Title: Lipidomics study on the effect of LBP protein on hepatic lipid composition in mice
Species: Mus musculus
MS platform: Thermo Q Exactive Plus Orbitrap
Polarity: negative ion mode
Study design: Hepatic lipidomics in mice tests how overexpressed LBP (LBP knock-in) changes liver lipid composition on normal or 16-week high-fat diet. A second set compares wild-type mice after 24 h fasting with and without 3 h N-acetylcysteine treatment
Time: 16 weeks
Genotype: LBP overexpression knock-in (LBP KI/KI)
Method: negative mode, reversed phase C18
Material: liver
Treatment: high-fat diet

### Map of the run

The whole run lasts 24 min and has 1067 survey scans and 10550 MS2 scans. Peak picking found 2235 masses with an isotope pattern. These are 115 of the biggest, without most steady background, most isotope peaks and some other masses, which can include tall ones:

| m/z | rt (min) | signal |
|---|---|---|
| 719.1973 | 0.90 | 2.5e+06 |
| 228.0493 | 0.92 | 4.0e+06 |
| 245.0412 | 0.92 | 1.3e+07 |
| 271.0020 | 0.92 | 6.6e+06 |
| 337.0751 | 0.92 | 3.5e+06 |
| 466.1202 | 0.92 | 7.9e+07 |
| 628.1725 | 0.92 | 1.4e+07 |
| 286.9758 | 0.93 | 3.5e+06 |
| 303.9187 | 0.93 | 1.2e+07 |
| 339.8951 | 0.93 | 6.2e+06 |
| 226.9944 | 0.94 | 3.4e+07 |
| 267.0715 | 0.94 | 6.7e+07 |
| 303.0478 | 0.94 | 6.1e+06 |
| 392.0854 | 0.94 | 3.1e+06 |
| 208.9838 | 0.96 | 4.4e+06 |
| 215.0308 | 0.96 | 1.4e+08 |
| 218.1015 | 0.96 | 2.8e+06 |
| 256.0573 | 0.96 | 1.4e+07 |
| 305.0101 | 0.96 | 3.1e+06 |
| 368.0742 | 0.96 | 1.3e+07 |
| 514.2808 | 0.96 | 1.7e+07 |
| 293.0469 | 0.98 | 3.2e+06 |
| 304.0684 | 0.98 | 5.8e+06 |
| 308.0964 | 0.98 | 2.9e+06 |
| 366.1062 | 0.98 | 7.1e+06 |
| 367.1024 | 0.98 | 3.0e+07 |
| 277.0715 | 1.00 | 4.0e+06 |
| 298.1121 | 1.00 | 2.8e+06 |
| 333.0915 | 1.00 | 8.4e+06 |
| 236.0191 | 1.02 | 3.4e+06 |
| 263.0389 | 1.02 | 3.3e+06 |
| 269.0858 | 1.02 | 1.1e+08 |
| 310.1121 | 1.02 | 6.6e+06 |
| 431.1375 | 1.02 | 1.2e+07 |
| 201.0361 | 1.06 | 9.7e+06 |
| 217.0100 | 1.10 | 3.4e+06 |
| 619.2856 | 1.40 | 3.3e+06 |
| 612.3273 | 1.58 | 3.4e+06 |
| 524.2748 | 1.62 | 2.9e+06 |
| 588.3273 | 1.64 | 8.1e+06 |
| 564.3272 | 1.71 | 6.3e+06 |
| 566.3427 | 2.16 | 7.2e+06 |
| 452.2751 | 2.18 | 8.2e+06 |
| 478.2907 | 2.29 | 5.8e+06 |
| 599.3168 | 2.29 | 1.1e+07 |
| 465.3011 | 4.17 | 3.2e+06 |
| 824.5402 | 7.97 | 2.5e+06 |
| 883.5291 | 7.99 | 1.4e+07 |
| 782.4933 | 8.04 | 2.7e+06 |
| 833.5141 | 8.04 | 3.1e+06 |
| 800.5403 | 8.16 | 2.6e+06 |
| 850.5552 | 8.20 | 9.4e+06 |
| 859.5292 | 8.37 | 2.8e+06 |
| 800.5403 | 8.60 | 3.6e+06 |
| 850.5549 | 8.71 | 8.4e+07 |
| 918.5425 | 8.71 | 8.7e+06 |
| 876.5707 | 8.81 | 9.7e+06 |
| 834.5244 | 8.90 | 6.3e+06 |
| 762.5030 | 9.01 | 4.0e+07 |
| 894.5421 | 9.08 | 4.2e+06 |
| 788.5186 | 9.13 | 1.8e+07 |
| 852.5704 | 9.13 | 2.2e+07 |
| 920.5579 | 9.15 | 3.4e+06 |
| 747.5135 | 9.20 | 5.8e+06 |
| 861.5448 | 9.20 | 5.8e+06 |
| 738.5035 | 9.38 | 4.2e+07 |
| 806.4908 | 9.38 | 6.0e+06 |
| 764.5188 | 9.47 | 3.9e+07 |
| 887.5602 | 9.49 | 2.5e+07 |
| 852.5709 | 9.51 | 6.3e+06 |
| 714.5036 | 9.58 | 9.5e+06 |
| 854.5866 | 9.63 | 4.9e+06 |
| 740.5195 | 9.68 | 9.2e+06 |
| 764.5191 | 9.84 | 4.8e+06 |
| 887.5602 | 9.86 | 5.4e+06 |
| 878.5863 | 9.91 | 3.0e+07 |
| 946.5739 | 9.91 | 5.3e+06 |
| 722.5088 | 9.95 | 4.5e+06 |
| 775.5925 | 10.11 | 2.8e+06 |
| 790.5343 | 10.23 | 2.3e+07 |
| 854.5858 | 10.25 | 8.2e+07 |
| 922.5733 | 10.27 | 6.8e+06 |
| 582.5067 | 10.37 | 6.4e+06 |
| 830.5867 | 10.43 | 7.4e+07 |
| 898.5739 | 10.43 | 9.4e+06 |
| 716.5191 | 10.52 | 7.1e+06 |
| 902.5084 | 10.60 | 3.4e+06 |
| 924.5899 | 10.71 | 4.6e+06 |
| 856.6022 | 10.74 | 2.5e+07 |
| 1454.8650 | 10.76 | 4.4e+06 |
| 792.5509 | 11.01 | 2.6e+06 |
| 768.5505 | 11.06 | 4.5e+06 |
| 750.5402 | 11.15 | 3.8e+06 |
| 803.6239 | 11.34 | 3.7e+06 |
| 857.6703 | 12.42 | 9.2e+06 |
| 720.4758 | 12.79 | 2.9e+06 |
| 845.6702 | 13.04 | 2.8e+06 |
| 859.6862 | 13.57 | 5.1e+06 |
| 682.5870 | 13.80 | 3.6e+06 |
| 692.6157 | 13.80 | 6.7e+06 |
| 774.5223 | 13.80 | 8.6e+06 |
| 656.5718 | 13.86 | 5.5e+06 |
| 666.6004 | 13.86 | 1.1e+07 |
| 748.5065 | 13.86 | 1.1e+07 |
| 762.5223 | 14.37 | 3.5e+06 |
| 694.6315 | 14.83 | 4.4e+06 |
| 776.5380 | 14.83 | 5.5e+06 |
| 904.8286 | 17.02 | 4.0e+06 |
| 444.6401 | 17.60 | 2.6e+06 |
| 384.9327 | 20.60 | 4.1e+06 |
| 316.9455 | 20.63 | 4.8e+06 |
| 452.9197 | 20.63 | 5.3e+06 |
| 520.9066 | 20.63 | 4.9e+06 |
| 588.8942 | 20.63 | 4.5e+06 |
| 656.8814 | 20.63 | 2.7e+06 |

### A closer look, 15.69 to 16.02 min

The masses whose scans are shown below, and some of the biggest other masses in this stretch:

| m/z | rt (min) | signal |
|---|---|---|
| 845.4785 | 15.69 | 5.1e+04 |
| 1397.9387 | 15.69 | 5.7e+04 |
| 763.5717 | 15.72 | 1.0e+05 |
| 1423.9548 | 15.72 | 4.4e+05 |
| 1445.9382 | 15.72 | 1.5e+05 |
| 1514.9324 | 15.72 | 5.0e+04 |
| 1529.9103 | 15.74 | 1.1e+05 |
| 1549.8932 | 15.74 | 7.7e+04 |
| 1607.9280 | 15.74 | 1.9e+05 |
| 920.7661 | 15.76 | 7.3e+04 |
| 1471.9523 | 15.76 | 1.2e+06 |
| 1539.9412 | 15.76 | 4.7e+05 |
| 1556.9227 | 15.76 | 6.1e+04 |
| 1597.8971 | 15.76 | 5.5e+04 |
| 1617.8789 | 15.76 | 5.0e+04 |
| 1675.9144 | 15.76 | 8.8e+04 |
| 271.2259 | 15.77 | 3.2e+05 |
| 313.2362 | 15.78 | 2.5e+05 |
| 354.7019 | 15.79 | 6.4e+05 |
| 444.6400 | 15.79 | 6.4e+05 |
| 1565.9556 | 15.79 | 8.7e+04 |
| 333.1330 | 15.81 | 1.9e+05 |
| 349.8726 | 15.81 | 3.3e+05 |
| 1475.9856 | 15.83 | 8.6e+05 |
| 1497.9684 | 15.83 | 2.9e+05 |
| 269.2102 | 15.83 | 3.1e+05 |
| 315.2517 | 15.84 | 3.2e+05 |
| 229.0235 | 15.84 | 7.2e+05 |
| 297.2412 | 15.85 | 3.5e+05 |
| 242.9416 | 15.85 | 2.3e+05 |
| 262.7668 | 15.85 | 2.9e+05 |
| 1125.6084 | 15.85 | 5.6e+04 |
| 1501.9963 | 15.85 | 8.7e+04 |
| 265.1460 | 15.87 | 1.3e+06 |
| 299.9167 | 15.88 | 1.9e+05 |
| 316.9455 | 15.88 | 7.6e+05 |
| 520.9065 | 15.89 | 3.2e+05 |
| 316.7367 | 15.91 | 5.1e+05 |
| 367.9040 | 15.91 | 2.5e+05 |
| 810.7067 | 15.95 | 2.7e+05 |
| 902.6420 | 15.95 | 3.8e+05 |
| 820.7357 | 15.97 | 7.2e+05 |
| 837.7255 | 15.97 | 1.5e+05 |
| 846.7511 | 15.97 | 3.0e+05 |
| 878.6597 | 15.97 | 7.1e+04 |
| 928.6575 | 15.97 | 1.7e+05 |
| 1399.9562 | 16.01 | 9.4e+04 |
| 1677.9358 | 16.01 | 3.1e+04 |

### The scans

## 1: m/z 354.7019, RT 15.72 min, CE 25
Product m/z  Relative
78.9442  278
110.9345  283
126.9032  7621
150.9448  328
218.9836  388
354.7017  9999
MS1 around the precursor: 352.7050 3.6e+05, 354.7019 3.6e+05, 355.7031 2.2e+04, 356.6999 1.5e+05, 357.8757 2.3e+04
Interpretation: Reads as inorganic or metal-containing ion.

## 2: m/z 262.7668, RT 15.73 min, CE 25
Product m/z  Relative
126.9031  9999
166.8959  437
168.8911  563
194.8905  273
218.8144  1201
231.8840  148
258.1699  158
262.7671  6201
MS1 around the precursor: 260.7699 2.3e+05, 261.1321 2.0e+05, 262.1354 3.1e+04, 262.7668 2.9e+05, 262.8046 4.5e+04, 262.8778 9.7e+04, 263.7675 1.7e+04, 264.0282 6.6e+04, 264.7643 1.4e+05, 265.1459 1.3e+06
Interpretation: Reads as inorganic or metal-containing ion.

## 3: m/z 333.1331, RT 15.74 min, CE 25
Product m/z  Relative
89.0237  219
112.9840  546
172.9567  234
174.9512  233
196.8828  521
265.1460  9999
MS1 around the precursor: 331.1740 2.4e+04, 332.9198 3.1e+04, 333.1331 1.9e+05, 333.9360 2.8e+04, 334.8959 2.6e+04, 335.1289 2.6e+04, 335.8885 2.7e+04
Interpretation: Likely formula C12H26O4S ([M-H+HCOONa]-, ion C13H26NaO6S-). Another ion of the same compound would help confirm this.
Fragment ions: 265.1460 = C12H25O4S- (CHNaO2 lost) | 112.9840 = C2H2NaO4-

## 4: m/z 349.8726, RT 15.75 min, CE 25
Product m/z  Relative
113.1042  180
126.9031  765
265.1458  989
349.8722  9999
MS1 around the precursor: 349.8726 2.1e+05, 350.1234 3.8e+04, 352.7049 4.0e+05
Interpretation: Reads as inorganic or metal-containing ion. A better scan would help confirm this.

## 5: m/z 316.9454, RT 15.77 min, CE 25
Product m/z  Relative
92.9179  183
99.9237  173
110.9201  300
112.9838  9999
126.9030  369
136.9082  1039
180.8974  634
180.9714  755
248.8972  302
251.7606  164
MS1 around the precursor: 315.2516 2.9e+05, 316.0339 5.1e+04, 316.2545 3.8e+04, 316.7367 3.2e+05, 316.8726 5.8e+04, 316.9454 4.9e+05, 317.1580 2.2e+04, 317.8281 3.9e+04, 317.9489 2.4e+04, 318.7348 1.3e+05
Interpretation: Reads as inorganic or metal-containing ion.

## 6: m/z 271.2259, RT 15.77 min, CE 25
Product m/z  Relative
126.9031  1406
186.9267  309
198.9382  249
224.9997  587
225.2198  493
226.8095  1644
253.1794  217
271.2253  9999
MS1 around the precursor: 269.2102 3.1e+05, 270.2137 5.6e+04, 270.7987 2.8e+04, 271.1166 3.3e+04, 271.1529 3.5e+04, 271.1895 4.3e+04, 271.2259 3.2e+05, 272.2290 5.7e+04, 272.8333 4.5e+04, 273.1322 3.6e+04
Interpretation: Tentative composition C16H31O3-.

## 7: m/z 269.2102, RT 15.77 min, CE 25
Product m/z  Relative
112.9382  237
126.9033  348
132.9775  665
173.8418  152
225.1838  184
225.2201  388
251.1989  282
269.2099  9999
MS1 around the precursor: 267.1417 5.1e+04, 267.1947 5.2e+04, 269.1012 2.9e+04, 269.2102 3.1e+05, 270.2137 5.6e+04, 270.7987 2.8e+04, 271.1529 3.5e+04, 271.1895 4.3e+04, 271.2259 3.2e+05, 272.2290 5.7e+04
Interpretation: Tentative composition C16H29O3-. A better scan would help confirm this.

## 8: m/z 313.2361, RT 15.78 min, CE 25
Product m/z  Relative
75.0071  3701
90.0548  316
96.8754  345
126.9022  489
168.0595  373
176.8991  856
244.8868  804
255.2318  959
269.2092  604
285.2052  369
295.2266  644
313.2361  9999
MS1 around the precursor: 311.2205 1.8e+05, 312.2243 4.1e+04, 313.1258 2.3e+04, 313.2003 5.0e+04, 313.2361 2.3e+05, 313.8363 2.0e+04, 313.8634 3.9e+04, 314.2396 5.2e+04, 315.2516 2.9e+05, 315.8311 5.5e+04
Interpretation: Tentative composition C18H33O4-.

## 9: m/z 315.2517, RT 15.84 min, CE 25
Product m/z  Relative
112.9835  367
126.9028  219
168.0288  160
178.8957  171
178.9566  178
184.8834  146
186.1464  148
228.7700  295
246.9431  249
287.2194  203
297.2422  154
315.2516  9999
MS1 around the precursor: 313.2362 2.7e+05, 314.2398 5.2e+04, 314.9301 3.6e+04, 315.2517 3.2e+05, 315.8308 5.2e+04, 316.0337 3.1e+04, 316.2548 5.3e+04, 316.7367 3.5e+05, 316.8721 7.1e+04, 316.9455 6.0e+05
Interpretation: Tentative composition C18H35O4-. A better scan would help confirm this.

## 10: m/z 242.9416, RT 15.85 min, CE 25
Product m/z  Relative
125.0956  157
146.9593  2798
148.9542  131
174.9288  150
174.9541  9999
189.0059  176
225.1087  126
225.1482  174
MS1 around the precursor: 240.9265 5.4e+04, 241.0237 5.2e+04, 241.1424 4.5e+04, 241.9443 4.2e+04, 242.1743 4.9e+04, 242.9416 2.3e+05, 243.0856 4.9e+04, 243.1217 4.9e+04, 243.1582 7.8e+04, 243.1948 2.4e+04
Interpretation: Reads as inorganic or metal-containing ion.

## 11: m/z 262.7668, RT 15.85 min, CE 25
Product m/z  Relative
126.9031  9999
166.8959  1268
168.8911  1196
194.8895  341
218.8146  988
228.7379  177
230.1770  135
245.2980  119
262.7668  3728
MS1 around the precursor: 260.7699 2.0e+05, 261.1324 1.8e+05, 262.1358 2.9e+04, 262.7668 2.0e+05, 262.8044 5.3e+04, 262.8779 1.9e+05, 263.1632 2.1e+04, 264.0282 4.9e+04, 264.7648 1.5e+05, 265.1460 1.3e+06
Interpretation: Reads as inorganic or metal-containing ion. The spectrum may be mixed.

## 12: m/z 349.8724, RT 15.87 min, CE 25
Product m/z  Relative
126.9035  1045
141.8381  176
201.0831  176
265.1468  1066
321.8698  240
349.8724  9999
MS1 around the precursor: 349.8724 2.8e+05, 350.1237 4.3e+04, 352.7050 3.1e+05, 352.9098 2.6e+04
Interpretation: Reads as inorganic or metal-containing ion. A better scan would help confirm this.

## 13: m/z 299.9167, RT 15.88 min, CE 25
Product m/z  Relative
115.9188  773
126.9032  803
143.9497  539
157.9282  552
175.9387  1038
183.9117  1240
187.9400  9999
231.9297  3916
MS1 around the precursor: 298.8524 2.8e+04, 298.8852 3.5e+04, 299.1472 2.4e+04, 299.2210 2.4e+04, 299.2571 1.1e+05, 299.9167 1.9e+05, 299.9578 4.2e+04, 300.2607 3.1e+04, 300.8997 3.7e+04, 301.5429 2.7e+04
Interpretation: Reads as inorganic or metal-containing ion.

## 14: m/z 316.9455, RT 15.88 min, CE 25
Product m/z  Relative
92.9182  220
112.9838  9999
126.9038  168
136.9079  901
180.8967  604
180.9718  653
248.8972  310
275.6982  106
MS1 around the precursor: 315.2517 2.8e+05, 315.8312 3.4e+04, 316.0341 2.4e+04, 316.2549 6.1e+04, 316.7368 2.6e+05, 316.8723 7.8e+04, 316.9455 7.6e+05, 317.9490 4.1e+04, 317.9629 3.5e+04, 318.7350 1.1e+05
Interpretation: Reads as inorganic or metal-containing ion.

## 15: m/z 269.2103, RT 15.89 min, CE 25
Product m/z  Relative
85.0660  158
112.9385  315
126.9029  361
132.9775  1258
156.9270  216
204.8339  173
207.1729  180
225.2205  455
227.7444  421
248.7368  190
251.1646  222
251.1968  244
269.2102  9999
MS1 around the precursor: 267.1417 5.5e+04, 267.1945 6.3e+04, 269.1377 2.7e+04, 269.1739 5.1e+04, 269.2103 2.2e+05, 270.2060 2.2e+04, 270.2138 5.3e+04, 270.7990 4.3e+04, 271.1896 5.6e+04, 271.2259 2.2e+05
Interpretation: Ion formula C16H29O3-; adduct and structure open. A better scan would help confirm this.

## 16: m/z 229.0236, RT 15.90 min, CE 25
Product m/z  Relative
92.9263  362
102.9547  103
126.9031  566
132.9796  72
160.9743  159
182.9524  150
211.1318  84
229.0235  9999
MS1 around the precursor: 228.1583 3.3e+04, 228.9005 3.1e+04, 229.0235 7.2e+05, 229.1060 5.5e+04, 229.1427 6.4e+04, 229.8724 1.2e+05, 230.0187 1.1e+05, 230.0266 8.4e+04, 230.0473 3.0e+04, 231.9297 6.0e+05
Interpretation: Reads as inorganic or metal-containing ion.

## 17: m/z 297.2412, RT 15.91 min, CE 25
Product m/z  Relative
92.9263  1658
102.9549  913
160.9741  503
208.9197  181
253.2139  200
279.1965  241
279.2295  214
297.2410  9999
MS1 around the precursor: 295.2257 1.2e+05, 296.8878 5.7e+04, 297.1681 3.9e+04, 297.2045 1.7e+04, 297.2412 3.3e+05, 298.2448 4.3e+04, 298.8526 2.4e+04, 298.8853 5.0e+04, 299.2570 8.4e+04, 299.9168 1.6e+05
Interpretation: Reads as inorganic or metal-containing ion.

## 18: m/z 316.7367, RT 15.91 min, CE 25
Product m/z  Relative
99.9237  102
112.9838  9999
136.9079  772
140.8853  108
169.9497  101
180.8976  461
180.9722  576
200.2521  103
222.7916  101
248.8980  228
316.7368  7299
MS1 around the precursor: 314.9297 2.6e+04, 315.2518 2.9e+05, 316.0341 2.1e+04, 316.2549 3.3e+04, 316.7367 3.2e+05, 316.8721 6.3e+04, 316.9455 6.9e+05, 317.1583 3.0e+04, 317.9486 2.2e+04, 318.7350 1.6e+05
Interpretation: Reads as inorganic or metal-containing ion. The spectrum may be mixed.

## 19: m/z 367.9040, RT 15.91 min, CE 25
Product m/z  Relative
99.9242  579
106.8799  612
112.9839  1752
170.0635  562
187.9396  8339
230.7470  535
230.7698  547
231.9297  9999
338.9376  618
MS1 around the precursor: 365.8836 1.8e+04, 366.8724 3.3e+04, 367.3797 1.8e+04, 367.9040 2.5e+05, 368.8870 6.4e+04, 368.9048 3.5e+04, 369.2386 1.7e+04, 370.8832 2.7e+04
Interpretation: Reads as inorganic or metal-containing ion.

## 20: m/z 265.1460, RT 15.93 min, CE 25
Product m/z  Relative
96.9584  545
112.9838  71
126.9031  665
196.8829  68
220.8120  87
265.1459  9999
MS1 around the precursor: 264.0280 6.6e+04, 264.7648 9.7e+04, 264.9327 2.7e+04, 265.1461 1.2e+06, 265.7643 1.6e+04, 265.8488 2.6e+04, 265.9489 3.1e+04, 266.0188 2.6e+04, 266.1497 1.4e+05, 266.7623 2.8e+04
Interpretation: Reads as inorganic or metal-containing ion.

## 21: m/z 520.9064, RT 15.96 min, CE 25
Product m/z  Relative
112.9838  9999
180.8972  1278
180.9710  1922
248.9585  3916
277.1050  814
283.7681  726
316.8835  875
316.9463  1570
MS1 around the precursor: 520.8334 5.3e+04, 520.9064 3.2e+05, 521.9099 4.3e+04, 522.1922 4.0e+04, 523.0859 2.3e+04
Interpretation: Reads as inorganic or metal-containing ion.

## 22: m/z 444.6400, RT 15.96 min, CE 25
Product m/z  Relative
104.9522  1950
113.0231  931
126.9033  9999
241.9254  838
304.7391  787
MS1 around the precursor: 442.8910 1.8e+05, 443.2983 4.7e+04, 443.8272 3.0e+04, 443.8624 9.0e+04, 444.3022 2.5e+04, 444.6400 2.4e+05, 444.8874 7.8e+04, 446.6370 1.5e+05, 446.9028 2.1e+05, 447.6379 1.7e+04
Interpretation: Reads as inorganic or metal-containing ion. A better scan would help confirm this.

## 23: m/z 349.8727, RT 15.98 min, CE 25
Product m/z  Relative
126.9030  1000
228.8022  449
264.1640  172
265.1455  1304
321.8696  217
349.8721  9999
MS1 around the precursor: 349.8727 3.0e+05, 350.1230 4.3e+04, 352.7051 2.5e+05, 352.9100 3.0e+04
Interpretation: Reads as inorganic or metal-containing ion. A better scan would help confirm this.

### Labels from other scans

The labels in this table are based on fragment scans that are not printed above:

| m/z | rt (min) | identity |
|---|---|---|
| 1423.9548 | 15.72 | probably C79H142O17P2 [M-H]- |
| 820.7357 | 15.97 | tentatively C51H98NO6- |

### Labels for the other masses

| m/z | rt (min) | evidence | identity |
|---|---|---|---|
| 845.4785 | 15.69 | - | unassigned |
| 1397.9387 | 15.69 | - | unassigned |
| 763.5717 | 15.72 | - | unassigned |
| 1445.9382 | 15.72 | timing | probably [M+Na-2H]- of the molecule that gives 1423.9548 (C79H142O17P2) |
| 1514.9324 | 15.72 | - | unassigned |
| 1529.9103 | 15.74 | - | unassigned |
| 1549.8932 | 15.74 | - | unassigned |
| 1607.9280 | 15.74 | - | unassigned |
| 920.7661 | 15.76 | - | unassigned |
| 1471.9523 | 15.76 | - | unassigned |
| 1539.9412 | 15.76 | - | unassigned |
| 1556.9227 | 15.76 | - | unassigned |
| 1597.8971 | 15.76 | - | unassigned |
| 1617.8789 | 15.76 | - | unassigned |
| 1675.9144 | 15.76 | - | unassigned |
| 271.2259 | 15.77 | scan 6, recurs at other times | tentatively C16H31O3- (perhaps background, or a peak's tail) |
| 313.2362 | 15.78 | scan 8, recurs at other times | tentatively C18H33O4- (perhaps background, or a peak's tail) |
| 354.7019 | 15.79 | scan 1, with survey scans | probably an isotope peak of 352.7049 |
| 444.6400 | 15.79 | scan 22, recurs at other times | probably an inorganic or metal-containing ion (perhaps background, or a peak's tail) |
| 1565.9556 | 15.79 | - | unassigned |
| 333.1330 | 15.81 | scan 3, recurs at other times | probably C12H26O4S [M-H+HCOONa]- (perhaps background, or a peak's tail) |
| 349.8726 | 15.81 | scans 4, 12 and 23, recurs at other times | probably an inorganic or metal-containing ion (perhaps background, or a peak's tail) |
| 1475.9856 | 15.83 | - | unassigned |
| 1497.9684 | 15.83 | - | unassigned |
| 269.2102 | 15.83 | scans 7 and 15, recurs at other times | tentatively C16H29O3- (perhaps background, or a peak's tail) |
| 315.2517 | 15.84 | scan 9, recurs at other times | tentatively C18H35O4- (perhaps background, or a peak's tail) |
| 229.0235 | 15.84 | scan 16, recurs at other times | probably an inorganic or metal-containing ion (perhaps background, or a peak's tail) |
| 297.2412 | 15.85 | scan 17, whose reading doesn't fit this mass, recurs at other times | unassigned (perhaps background, or a peak's tail) |
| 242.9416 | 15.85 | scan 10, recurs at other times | probably an inorganic or metal-containing ion (perhaps background, or a peak's tail) |
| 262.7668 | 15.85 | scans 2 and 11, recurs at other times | probably an inorganic or metal-containing ion (perhaps background, or a peak's tail) |
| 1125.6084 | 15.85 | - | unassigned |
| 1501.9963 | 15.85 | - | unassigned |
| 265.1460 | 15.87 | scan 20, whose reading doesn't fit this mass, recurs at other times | unassigned (perhaps background, or a peak's tail) |
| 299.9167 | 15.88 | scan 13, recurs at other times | probably an inorganic or metal-containing ion (perhaps background, or a peak's tail) |
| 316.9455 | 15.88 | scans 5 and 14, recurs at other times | probably an inorganic or metal-containing ion (perhaps background, or a peak's tail) |
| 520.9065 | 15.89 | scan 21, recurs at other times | probably an inorganic or metal-containing ion (perhaps background, or a peak's tail) |
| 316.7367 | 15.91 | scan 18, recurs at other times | probably an inorganic or metal-containing ion (perhaps background, or a peak's tail) |
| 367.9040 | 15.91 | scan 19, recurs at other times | probably an inorganic or metal-containing ion (perhaps background, or a peak's tail) |
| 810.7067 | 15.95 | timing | probably [M+Cl]- of the molecule that gives 820.7357 (tentatively C50H97NO4) |
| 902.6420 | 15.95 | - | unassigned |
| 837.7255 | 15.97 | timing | probably [M+NO3]- of the molecule that gives 820.7357 (tentatively C50H97NO4) |
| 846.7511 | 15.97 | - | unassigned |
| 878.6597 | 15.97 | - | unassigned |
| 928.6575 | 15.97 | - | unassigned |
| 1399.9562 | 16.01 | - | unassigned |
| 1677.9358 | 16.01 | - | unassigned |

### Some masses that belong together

- At 15.72 min, 2 masses probably come from one molecule, C79H142O17P2: 1423.9548 [M-H]- and 1445.9382 [M+Na-2H]-.
- At 15.97 min, 3 masses probably come from one molecule, C50H97NO4: 820.7357 [M+HCOO]-, 810.7067 [M+Cl]- and 837.7255 [M+NO3]-.